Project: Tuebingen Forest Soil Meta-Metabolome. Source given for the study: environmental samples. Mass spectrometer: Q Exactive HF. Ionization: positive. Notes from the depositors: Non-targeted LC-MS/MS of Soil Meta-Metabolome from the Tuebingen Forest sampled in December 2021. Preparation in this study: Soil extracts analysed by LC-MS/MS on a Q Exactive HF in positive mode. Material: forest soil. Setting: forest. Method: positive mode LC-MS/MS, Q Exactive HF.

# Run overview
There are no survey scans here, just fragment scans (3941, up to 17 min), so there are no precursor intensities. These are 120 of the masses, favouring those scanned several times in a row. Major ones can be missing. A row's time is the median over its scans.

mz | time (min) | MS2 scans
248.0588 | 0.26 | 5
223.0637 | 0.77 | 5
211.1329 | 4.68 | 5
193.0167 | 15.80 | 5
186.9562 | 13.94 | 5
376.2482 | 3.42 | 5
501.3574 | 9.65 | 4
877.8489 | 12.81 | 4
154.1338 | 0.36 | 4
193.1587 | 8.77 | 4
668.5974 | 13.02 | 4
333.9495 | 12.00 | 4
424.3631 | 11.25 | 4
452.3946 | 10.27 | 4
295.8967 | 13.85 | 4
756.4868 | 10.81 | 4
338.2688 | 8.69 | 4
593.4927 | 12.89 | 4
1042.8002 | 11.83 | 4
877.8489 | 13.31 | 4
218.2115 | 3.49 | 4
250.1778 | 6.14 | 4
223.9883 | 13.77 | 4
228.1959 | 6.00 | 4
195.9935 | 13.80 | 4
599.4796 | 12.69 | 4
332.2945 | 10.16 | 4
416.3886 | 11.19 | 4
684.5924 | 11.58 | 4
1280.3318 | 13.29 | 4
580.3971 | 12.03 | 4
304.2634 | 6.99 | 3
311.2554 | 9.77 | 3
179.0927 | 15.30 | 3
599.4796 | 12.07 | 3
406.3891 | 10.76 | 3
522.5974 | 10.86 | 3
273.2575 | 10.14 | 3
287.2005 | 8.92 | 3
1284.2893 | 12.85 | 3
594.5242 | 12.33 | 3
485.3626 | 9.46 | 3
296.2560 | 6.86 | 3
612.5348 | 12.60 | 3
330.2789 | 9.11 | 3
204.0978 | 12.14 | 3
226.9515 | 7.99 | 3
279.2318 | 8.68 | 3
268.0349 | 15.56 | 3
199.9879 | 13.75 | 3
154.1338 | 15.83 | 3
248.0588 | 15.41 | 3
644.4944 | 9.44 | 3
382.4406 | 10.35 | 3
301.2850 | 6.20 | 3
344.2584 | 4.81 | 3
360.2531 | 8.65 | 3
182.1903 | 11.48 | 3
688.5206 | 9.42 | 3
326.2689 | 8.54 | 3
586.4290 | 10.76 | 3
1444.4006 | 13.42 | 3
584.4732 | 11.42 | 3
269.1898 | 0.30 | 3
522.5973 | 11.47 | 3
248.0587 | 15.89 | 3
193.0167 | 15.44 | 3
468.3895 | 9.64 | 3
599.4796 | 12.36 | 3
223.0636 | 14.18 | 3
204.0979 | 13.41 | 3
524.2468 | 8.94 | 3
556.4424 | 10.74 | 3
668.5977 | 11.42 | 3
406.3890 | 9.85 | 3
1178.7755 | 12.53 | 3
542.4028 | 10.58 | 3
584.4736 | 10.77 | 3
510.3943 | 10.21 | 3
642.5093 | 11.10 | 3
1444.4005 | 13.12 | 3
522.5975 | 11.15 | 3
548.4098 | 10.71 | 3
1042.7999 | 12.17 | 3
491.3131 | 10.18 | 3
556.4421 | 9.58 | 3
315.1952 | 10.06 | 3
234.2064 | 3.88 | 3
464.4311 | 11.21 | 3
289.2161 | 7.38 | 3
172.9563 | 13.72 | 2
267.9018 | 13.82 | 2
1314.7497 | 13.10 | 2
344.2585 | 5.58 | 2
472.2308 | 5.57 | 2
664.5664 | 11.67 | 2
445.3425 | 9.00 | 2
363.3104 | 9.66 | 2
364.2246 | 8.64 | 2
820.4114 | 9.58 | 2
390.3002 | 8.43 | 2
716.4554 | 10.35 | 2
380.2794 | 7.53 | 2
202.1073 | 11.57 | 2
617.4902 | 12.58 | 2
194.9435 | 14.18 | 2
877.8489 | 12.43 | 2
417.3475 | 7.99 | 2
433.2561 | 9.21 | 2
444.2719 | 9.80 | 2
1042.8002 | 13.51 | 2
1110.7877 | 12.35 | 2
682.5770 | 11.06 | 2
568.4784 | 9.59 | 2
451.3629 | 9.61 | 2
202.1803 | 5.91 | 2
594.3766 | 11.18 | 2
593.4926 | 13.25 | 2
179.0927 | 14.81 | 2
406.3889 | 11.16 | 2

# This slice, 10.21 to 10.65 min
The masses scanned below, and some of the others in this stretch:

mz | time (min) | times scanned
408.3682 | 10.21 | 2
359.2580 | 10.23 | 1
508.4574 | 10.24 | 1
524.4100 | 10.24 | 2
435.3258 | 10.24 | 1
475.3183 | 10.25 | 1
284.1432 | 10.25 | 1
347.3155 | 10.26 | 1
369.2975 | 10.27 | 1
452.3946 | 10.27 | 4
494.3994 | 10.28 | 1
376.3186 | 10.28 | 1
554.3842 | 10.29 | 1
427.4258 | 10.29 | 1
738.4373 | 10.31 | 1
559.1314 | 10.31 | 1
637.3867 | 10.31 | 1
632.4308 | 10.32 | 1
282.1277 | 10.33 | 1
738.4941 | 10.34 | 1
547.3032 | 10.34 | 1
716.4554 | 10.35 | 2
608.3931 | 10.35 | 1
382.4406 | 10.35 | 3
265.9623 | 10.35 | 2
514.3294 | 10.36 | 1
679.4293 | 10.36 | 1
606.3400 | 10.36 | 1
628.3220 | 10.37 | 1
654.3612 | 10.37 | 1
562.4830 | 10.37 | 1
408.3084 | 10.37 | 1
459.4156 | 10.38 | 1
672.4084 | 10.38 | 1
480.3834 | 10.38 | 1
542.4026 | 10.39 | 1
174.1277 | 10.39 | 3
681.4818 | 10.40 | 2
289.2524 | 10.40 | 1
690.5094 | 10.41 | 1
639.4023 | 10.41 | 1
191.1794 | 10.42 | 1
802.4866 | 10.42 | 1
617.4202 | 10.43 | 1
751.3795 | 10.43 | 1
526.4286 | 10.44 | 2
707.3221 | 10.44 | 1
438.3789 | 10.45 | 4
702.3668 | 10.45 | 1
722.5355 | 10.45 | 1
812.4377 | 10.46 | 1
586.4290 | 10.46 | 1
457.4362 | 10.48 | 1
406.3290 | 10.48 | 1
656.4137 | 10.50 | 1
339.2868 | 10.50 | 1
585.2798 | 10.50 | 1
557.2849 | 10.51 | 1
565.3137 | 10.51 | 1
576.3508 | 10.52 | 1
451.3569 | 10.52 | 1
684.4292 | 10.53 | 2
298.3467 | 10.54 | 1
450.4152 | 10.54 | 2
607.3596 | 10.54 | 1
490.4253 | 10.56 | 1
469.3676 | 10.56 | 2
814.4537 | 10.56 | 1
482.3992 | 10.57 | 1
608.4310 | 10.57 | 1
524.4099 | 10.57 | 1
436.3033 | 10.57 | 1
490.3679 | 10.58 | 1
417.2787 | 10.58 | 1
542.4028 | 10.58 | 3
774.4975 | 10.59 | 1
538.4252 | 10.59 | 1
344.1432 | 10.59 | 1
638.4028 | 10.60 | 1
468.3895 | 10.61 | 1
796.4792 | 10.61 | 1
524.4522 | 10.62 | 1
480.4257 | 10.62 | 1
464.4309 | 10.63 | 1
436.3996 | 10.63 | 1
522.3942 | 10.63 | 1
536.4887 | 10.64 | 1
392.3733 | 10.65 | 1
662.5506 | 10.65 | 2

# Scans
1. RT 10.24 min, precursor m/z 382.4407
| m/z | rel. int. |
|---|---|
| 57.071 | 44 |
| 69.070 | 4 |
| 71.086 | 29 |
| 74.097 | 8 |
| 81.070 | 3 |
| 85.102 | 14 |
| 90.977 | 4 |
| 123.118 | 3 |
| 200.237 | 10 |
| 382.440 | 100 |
The ion is C26H56N+. Class: Organonitrogen compounds.
Annotated peaks: 57.071 = C4H9+ | 69.070 = C5H9+ | 71.086 = C5H11+ | 74.097 = C4H12N+ | 85.102 = C6H13+ | 200.237 = C13H30N+ | 382.440 = precursor

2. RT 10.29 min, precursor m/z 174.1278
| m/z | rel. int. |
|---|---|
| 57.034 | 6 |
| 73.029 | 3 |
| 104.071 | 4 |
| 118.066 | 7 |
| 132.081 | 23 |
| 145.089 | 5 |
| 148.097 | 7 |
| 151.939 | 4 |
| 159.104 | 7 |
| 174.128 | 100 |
Likely formula C12H15N ([M+H]+, ion C12H16N+).
Annotated peaks: 118.066 = C8H8N+ (loss of C4H8) | 132.081 = C9H10N+ (loss of C3H6) | 145.089 = C10H11N+• | 159.104 = C11H13N+• | 174.128 = precursor
Structure candidates for C12H15N [M+H]+, most likely first: 2,2,4-Trimethyl-1,2-dihydroquinoline, CC1=CC(C)(C)Nc2ccccc21 (0.10) | not listed (0.90)

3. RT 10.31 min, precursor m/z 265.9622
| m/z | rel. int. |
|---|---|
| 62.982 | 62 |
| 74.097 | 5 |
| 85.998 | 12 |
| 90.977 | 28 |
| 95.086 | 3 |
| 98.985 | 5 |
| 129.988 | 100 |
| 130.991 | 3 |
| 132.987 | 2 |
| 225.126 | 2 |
Reads as inorganic or metal-containing ion.

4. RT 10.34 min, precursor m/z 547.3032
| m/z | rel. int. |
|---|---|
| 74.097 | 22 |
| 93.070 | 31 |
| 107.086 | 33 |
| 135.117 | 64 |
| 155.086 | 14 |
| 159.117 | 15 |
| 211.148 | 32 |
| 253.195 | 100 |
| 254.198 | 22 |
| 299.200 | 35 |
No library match. Formula: undetermined. By mass alone: 159.117 C12H15+, 155.086 C12H11+, 135.117 C10H15+, 107.086 C8H11+, 93.070 C7H9+.

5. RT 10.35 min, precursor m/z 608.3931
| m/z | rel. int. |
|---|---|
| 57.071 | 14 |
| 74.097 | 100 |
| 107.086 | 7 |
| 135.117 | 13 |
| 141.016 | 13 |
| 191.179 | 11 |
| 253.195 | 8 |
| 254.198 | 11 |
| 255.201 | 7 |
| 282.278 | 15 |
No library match. Formula: undetermined. By mass alone: 135.117 C10H15+, 107.086 C8H11+.

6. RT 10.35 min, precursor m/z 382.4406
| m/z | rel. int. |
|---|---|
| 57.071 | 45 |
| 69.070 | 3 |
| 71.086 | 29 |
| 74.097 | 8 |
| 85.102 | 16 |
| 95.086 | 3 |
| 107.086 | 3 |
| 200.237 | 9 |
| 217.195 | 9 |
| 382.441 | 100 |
The ion is C26H56N+. Class: Organonitrogen compounds.
Annotated peaks: 57.071 = C4H9+ | 69.070 = C5H9+ | 71.086 = C5H11+ | 74.097 = C4H12N+ | 85.102 = C6H13+ | 200.237 = C13H30N+ | 382.441 = precursor

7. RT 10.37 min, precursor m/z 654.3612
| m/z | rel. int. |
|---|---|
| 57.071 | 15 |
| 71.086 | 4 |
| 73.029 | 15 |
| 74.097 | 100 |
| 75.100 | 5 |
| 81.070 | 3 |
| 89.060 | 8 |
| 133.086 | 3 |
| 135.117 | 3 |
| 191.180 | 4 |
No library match. Ranked ion formulas (unconfirmed): C30H57NO12P+ 0.45. By mass alone: 89.060 C4H9O2+, 74.097 C4H12N+.

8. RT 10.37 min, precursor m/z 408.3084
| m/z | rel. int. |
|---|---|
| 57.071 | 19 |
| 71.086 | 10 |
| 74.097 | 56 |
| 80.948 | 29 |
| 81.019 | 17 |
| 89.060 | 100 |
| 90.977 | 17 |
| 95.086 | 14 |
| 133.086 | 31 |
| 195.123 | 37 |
Likely formula C22H43NO4 ([M+Na]+, ion C22H43NNaO4+).
Annotated peaks: 57.071 = C4H9+ | 71.086 = C5H11+ | 74.097 = C4H12N+ | 95.086 = C7H11+

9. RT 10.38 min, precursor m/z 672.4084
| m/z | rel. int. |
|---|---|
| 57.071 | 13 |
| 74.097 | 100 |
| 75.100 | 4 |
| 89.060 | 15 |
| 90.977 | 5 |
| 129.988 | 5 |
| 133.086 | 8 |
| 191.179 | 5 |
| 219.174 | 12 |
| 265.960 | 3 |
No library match. Formula: undetermined. By mass alone: 133.086 C6H13O3+, 89.060 C4H9O2+. Possible markers: 89.060 (polyethylene glycol unit).

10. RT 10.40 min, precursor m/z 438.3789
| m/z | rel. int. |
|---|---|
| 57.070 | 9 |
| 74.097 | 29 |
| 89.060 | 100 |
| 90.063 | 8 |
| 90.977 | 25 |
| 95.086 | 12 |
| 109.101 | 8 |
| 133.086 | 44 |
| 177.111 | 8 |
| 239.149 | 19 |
The ion is C23H52NO6+. Class: Organooxygen compounds.
Annotated peaks: 57.070 = C4H9+ | 95.086 = C7H11+ | 109.101 = C8H13+ | 239.149 = C10H23O6+

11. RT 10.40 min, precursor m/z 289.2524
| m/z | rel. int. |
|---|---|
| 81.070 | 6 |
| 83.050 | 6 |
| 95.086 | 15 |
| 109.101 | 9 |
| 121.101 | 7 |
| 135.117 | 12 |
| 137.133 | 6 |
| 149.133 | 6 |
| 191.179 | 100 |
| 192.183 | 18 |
The ion is C20H33O+.
Annotated peaks: 81.070 = C6H9+ | 83.050 = C5H7O+ | 95.086 = C7H11+ | 109.101 = C8H13+ | 121.101 = C9H13+ | 135.117 = C10H15+ | 137.133 = C10H17+ | 149.133 = C11H17+ | 191.179 = C14H23+ (loss of C6H10O)

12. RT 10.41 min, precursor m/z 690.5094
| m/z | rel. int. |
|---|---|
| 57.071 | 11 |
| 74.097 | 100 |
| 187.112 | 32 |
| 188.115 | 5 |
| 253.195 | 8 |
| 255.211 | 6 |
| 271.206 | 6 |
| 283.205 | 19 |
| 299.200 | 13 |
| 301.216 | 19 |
Ion formula probably C44H68NO5+. This scan alone may not settle the call.
Annotated peaks: 57.071 = C4H9+ | 187.112 = C13H15O+ | 253.195 = C19H25+ | 255.211 = C19H27+ | 271.206 = C19H27O+ | 283.205 = C20H27O+ | 299.200 = C20H27O2+ | 301.216 = C20H29O2+

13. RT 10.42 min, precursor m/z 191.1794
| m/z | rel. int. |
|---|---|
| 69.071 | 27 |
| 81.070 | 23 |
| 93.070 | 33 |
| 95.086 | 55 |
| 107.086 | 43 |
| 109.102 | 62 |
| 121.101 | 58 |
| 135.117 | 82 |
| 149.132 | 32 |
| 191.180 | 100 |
The ion is C14H23+. May be an in-source fragment.
Annotated peaks: 69.071 = C5H9+ | 81.070 = C6H9+ | 93.070 = C7H9+ (loss of C7H14) | 95.086 = C7H11+ (loss of C7H12) | 107.086 = C8H11+ (loss of C6H12) | 109.102 = C8H13+ (loss of C6H10) | 121.101 = C9H13+ (loss of C5H10) | 135.117 = C10H15+ (loss of C4H8) | 149.132 = C11H17+ (loss of C3H6) | 191.180 = precursor

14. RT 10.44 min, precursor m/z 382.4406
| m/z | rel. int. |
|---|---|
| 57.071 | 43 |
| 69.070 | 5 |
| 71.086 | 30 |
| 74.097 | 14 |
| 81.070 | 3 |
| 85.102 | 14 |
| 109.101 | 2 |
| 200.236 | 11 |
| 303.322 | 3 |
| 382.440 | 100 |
The ion is C26H56N+. Class: Organonitrogen compounds.
Annotated peaks: 57.071 = C4H9+ | 69.070 = C5H9+ | 71.086 = C5H11+ | 74.097 = C4H12N+ | 85.102 = C6H13+ | 382.440 = precursor

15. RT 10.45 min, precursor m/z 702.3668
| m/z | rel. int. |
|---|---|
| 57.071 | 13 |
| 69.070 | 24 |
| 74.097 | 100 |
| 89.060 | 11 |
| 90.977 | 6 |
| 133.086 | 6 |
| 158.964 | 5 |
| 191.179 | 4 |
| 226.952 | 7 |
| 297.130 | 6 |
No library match. Formula: undetermined. By mass alone: 133.086 C6H13O3+, 89.060 C4H9O2+, 74.097 C4H12N+.

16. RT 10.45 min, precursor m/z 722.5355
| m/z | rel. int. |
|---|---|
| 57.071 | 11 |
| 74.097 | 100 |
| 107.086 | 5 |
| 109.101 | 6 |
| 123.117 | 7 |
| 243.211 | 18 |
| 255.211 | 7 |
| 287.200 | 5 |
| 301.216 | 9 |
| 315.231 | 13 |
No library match. Formula: undetermined. By mass alone: 123.117 C9H15+, 109.101 C8H13+.

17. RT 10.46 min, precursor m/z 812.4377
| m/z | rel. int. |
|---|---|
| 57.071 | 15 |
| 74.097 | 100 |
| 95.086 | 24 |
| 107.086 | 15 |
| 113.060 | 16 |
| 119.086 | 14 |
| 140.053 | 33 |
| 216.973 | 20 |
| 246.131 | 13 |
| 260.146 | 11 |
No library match. Formula: undetermined. By mass alone: 119.086 C9H11+, 113.060 C6H9O2+, 107.086 C8H11+, 95.086 C7H11+.

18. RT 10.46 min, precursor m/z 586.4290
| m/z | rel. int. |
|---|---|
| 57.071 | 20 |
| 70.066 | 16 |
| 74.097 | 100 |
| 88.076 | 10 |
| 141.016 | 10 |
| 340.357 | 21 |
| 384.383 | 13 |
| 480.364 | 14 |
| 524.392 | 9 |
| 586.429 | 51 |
Ion formula probably C30H61NNaO8+. Another ion of the same compound would help confirm this.
Annotated peaks: 57.071 = C4H9+ | 70.066 = C4H8N+ | 74.097 = C4H12N+ | 88.076 = C4H10NO+ | 141.016 = C4H6NaO4+ | 340.357 = C22H46NO+ | 384.383 = C24H50NO2+ | 524.392 = C28H55NNaO6+ (loss of C2H6O2) | 586.429 = precursor

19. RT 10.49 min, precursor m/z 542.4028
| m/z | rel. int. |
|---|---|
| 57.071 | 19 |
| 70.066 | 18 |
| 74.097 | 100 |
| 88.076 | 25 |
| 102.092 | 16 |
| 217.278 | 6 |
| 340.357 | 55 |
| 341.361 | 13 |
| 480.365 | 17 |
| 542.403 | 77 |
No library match. Formula: undetermined. By mass alone: 102.092 C5H12NO+, 88.076 C4H10NO+.

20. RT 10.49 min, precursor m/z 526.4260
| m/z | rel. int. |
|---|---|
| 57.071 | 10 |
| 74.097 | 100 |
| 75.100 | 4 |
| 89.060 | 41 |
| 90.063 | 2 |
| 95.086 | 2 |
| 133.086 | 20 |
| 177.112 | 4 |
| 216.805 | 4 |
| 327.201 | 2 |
The ion is C34H56NO3+.
Annotated peaks: 57.071 = C4H9+ | 74.097 = C4H12N+

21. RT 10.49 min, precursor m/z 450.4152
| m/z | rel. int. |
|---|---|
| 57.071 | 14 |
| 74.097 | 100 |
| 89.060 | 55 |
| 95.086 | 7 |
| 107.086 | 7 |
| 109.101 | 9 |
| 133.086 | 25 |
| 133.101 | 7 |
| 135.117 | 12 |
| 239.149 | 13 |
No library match. Formula: undetermined. By mass alone: 135.117 C10H15+, 133.101 C10H13+, 133.086 C6H13O3+, 109.101 C8H13+, 107.086 C8H11+, 95.086 C7H11+, 89.060 C4H9O2+. Possible markers: 133.086 (polyethylene glycol unit), 89.060 (polyethylene glycol unit).

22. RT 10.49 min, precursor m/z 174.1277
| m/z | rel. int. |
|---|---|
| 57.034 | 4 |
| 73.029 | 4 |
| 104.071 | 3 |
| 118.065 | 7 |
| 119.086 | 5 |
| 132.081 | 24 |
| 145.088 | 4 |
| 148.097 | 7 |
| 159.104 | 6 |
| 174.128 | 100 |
Likely formula C12H15N ([M+H]+, ion C12H16N+).
Annotated peaks: 118.065 = C8H8N+ (loss of C4H8) | 119.086 = C9H11+ (loss of C3H5N) | 132.081 = C9H10N+ (loss of C3H6) | 145.088 = C10H11N+• | 159.104 = C11H13N+• | 174.128 = precursor
Structure candidates for C12H15N [M+H]+, most likely first: 2,2,4-Trimethyl-1,2-dihydroquinoline, CC1=CC(C)(C)Nc2ccccc21 (0.19) | not listed (0.81)

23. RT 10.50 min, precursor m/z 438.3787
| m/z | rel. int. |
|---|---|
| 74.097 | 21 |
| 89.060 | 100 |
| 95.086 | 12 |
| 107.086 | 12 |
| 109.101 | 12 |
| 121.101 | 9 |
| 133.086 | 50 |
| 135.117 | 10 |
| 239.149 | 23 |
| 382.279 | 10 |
The ion is C23H52NO6+. Class: Organooxygen compounds. This scan alone may not settle the call.
Annotated peaks: 95.086 = C7H11+ | 107.086 = C8H11+ | 109.101 = C8H13+ | 121.101 = C9H13+ | 135.117 = C10H15+ | 239.149 = C10H23O6+

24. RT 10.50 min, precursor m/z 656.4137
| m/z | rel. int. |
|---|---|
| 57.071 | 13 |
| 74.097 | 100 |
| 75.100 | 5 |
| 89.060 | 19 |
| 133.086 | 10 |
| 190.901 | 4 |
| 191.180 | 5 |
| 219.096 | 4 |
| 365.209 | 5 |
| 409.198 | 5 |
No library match. Formula: undetermined. By mass alone: 133.086 C6H13O3+, 89.060 C4H9O2+, 74.097 C4H12N+. Possible markers: 89.060 (polyethylene glycol unit).

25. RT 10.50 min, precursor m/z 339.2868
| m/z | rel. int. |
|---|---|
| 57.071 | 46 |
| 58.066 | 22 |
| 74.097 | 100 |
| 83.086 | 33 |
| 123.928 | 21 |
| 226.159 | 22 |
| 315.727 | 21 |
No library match. Formula: undetermined. By mass alone: 83.086 C6H11+, 74.097 C4H12N+.

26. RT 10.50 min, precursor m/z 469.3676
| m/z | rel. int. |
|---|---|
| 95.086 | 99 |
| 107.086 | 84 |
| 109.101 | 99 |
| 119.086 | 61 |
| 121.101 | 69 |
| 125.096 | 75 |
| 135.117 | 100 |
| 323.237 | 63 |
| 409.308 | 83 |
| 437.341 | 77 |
The ion is C31H49O3+.
Annotated peaks: 95.086 = C7H11+ | 107.086 = C8H11+ | 109.101 = C8H13+ | 119.086 = C9H11+ | 121.101 = C9H13+ | 125.096 = C8H13O+ | 135.117 = C10H15+ | 323.237 = C23H31O+ | 437.341 = C30H45O2+ (loss of CH4O)

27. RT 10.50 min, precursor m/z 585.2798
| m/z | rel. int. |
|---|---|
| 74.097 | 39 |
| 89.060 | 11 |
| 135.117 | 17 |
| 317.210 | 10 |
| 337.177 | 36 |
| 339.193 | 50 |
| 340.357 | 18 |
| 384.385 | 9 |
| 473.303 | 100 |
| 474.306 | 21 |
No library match. Formula: undetermined. By mass alone: 135.117 C10H15+, 89.060 C4H9O2+.

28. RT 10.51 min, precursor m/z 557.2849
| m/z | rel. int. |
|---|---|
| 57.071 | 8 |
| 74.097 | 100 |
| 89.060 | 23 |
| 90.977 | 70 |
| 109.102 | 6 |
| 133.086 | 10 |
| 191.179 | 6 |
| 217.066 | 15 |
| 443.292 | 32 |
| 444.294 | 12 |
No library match. Formula: undetermined. By mass alone: 133.086 C6H13O3+, 109.102 C8H13+, 89.060 C4H9O2+, 74.097 C4H12N+. Possible markers: 89.060 (polyethylene glycol unit).

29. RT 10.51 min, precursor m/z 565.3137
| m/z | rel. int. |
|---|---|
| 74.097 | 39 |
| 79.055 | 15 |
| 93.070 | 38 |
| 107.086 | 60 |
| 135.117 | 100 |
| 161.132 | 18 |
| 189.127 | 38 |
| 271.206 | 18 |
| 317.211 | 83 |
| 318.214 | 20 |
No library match. Formula: undetermined. By mass alone: 161.132 C12H17+, 135.117 C10H15+, 107.086 C8H11+, 93.070 C7H9+, 79.055 C6H7+.

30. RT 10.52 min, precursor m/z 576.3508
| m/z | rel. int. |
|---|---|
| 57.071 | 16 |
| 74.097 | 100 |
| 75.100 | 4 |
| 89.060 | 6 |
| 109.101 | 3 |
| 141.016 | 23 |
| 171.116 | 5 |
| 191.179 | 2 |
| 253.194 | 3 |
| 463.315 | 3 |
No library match. Ranked ion formulas (unconfirmed): C30H51NNaO8+ 0.19. By mass alone: 89.060 C4H9O2+, 74.097 C4H12N+.

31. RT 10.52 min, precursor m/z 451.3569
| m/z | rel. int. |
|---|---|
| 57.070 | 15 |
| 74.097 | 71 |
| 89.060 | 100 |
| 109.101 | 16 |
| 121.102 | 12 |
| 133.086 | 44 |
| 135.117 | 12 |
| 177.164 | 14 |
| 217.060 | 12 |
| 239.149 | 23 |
Tentatively Phylloquinone, CC(=CCC1=C(C)C(=O)c2ccccc2C1=O)CCCC(C)CCCC(C)CCCC(C)C or a related isomer (C31H46O2, [M+H]+). Class: Prenol lipids.
Annotated peaks: 57.070 = C4H9+ | 109.101 = C8H13+ | 121.102 = C9H13+ | 135.117 = C10H15+ | 177.164 = C13H21+

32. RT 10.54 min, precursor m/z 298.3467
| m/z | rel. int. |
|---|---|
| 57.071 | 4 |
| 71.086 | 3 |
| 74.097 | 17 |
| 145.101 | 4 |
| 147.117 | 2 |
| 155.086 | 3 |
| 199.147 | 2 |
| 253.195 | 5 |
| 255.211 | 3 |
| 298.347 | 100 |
The ion is C20H44N+. Class: Organonitrogen compounds.
Annotated peaks: 57.071 = C4H9+ | 71.086 = C5H11+ | 74.097 = C4H12N+ | 298.347 = precursor

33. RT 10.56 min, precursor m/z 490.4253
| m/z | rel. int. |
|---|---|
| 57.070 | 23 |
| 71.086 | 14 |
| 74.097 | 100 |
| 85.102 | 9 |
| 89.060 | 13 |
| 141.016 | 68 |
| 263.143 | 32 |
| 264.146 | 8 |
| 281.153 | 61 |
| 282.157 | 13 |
Ion formula probably C31H56NO3+.

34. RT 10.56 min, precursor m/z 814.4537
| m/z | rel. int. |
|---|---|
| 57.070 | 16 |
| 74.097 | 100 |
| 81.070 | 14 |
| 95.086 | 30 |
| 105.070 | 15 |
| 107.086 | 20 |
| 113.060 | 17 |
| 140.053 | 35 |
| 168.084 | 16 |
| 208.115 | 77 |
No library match. Formula: undetermined. By mass alone: 113.060 C6H9O2+, 107.086 C8H11+, 105.070 C8H9+, 95.086 C7H11+, 81.070 C6H9+, 74.097 C4H12N+, 57.070 C4H9+.

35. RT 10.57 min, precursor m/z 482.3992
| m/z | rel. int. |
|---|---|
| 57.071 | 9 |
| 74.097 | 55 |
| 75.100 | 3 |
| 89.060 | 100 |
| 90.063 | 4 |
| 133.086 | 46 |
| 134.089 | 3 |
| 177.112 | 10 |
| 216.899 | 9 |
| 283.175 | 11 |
The ion is C32H52NO2+. This scan alone may not settle the call.
Annotated peaks: 57.071 = C4H9+ | 74.097 = C4H12N+

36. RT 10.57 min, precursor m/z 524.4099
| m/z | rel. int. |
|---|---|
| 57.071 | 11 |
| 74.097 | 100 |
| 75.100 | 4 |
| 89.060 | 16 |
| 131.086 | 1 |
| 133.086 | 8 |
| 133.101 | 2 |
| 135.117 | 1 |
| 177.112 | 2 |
Ion formula probably C34H54NO3+.
Annotated peaks: 57.071 = C4H9+

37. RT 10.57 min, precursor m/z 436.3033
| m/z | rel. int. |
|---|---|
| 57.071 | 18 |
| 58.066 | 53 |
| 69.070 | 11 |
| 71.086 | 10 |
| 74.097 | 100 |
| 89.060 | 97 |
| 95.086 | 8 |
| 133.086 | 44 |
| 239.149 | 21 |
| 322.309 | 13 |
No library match. Formula: undetermined. By mass alone: 133.086 C6H13O3+, 95.086 C7H11+, 89.060 C4H9O2+. Possible markers: 133.086 (polyethylene glycol unit), 89.060 (polyethylene glycol unit).

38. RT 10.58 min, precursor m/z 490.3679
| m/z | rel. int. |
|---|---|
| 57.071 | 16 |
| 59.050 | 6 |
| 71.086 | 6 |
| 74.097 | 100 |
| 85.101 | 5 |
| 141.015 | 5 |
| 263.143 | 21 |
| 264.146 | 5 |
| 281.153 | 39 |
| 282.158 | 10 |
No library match. Formula: undetermined. By mass alone: 85.101 C6H13+, 71.086 C5H11+, 59.050 C3H7O+.

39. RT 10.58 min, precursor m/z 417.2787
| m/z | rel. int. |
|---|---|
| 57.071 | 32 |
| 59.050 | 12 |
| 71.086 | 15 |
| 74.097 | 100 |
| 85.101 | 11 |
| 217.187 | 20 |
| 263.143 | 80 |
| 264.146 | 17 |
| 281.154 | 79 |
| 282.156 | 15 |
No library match. Formula: undetermined. By mass alone: 85.101 C6H13+, 71.086 C5H11+, 59.050 C3H7O+.

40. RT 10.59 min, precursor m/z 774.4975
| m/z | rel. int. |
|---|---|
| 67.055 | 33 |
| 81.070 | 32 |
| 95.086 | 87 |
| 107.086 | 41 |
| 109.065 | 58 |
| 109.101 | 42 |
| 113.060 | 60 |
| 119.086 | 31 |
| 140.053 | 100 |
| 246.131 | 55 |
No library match. Formula: undetermined. By mass alone: 119.086 C9H11+, 113.060 C6H9O2+, 109.101 C8H13+, 109.065 C7H9O+, 107.086 C8H11+, 95.086 C7H11+, 81.070 C6H9+.

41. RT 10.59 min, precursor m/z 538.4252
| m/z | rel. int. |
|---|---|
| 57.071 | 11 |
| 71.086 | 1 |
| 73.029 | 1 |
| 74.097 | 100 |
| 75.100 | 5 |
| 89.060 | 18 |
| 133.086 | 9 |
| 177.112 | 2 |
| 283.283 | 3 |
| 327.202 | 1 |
The ion is C35H56NO3+.
Annotated peaks: 57.071 = C4H9+

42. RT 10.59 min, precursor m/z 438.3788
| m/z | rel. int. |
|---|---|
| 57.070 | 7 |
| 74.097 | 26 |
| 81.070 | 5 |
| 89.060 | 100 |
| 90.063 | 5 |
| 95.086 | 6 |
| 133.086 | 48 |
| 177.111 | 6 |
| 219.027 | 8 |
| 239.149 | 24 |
The ion is C23H52NO6+. Class: Organooxygen compounds.
Annotated peaks: 57.070 = C4H9+ | 81.070 = C6H9+ | 95.086 = C7H11+ | 239.149 = C10H23O6+

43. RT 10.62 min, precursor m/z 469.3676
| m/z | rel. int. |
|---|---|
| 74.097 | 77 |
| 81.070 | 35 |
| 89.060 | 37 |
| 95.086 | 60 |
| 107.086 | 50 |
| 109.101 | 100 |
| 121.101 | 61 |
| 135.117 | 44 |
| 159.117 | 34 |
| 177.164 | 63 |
The ion is C31H49O3+.
Annotated peaks: 81.070 = C6H9+ | 95.086 = C7H11+ | 107.086 = C8H11+ | 109.101 = C8H13+ | 121.101 = C9H13+ | 135.117 = C10H15+ | 159.117 = C12H15+ | 177.164 = C13H21+

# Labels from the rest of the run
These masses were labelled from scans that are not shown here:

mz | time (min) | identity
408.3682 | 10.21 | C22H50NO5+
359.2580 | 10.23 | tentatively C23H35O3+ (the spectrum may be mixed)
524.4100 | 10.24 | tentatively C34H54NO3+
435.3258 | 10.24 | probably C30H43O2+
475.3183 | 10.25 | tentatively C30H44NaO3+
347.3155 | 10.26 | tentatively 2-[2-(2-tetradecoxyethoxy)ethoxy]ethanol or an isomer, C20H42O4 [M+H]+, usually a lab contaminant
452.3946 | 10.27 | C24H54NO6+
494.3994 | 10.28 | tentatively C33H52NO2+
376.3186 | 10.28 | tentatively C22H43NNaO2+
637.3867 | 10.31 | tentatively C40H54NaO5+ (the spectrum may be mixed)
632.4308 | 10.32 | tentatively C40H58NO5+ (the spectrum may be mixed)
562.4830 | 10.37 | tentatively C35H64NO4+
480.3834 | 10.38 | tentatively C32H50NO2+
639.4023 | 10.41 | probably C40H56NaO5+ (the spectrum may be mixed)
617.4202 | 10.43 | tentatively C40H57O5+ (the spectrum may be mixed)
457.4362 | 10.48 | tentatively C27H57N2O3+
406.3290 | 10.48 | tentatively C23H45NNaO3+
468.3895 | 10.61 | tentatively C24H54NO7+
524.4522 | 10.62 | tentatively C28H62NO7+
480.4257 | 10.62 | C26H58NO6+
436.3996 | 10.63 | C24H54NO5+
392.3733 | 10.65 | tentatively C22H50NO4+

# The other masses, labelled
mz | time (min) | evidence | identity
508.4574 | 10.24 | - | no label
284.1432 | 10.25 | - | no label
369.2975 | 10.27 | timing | probably [M+Na]+ of the molecule that gives 347.3155 (tentatively 2-[2-(2-tetradecoxyethoxy)ethoxy]ethanol or an isomer), usually a lab contaminant
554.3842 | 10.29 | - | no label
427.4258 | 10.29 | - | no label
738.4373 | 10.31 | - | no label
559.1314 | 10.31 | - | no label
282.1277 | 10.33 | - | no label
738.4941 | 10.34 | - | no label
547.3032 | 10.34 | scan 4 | no label
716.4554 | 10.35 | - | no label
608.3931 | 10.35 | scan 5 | no label
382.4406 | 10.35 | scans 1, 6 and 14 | C26H56N+
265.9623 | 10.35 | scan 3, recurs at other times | probably an inorganic or metal-containing ion (perhaps background, or a peak's tail)
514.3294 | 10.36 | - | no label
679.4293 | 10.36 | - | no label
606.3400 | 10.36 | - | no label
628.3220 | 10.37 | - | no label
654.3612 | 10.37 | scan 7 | no label
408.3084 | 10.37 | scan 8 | probably C22H43NO4 [M+Na]+
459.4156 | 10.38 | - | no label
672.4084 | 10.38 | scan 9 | no label
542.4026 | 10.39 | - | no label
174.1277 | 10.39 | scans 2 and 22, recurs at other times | probably C12H15N [M+H]+ (perhaps background, or a peak's tail)
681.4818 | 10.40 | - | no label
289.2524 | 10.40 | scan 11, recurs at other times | C20H33O+ (perhaps background, or a peak's tail)
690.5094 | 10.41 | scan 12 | tentatively C44H68NO5+
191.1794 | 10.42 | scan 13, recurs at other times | C14H23+ (perhaps background, or a peak's tail)
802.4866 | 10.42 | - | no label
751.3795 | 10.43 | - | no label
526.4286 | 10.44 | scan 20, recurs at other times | C34H56NO3+ (perhaps background, or a peak's tail)
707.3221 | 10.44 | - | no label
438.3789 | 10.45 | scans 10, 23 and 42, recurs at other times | C23H52NO6+ (perhaps background, or a peak's tail)
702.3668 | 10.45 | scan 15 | no label
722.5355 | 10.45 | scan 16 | no label
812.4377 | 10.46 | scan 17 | no label
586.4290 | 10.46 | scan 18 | tentatively C30H61NNaO8+
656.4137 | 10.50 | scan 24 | no label
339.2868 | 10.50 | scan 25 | no label
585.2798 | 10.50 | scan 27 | no label
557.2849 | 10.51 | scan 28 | no label
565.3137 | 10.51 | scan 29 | no label
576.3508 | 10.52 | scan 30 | no label
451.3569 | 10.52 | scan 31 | tentatively Phylloquinone or an isomer, C31H46O2 [M+H]+
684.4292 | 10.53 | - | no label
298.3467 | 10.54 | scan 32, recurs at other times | C20H44N+ (perhaps background, or a peak's tail)
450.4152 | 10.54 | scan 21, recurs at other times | no label (perhaps background, or a peak's tail)
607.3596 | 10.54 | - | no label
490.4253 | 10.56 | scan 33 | tentatively C31H56NO3+
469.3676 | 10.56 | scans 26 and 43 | C31H49O3+
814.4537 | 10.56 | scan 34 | no label
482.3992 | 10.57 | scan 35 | probably C32H52NO2+
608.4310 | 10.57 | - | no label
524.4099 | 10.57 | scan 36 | tentatively C34H54NO3+
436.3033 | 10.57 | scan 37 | no label
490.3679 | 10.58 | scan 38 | no label
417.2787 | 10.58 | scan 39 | no label
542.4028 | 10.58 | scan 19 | no label
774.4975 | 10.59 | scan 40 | no label
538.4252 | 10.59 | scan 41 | C35H56NO3+
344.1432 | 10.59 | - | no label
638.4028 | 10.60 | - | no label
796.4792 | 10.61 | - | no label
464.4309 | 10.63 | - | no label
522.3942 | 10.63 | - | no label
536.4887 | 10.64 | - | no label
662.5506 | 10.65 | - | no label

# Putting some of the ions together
- At 10.26 min, 2 masses probably come from one molecule, tentatively 2-[2-(2-tetradecoxyethoxy)ethoxy]ethanol or an isomer (C20H42O4), usually a lab contaminant: 347.3155 [M+H]+ and 369.2975 [M+Na]+.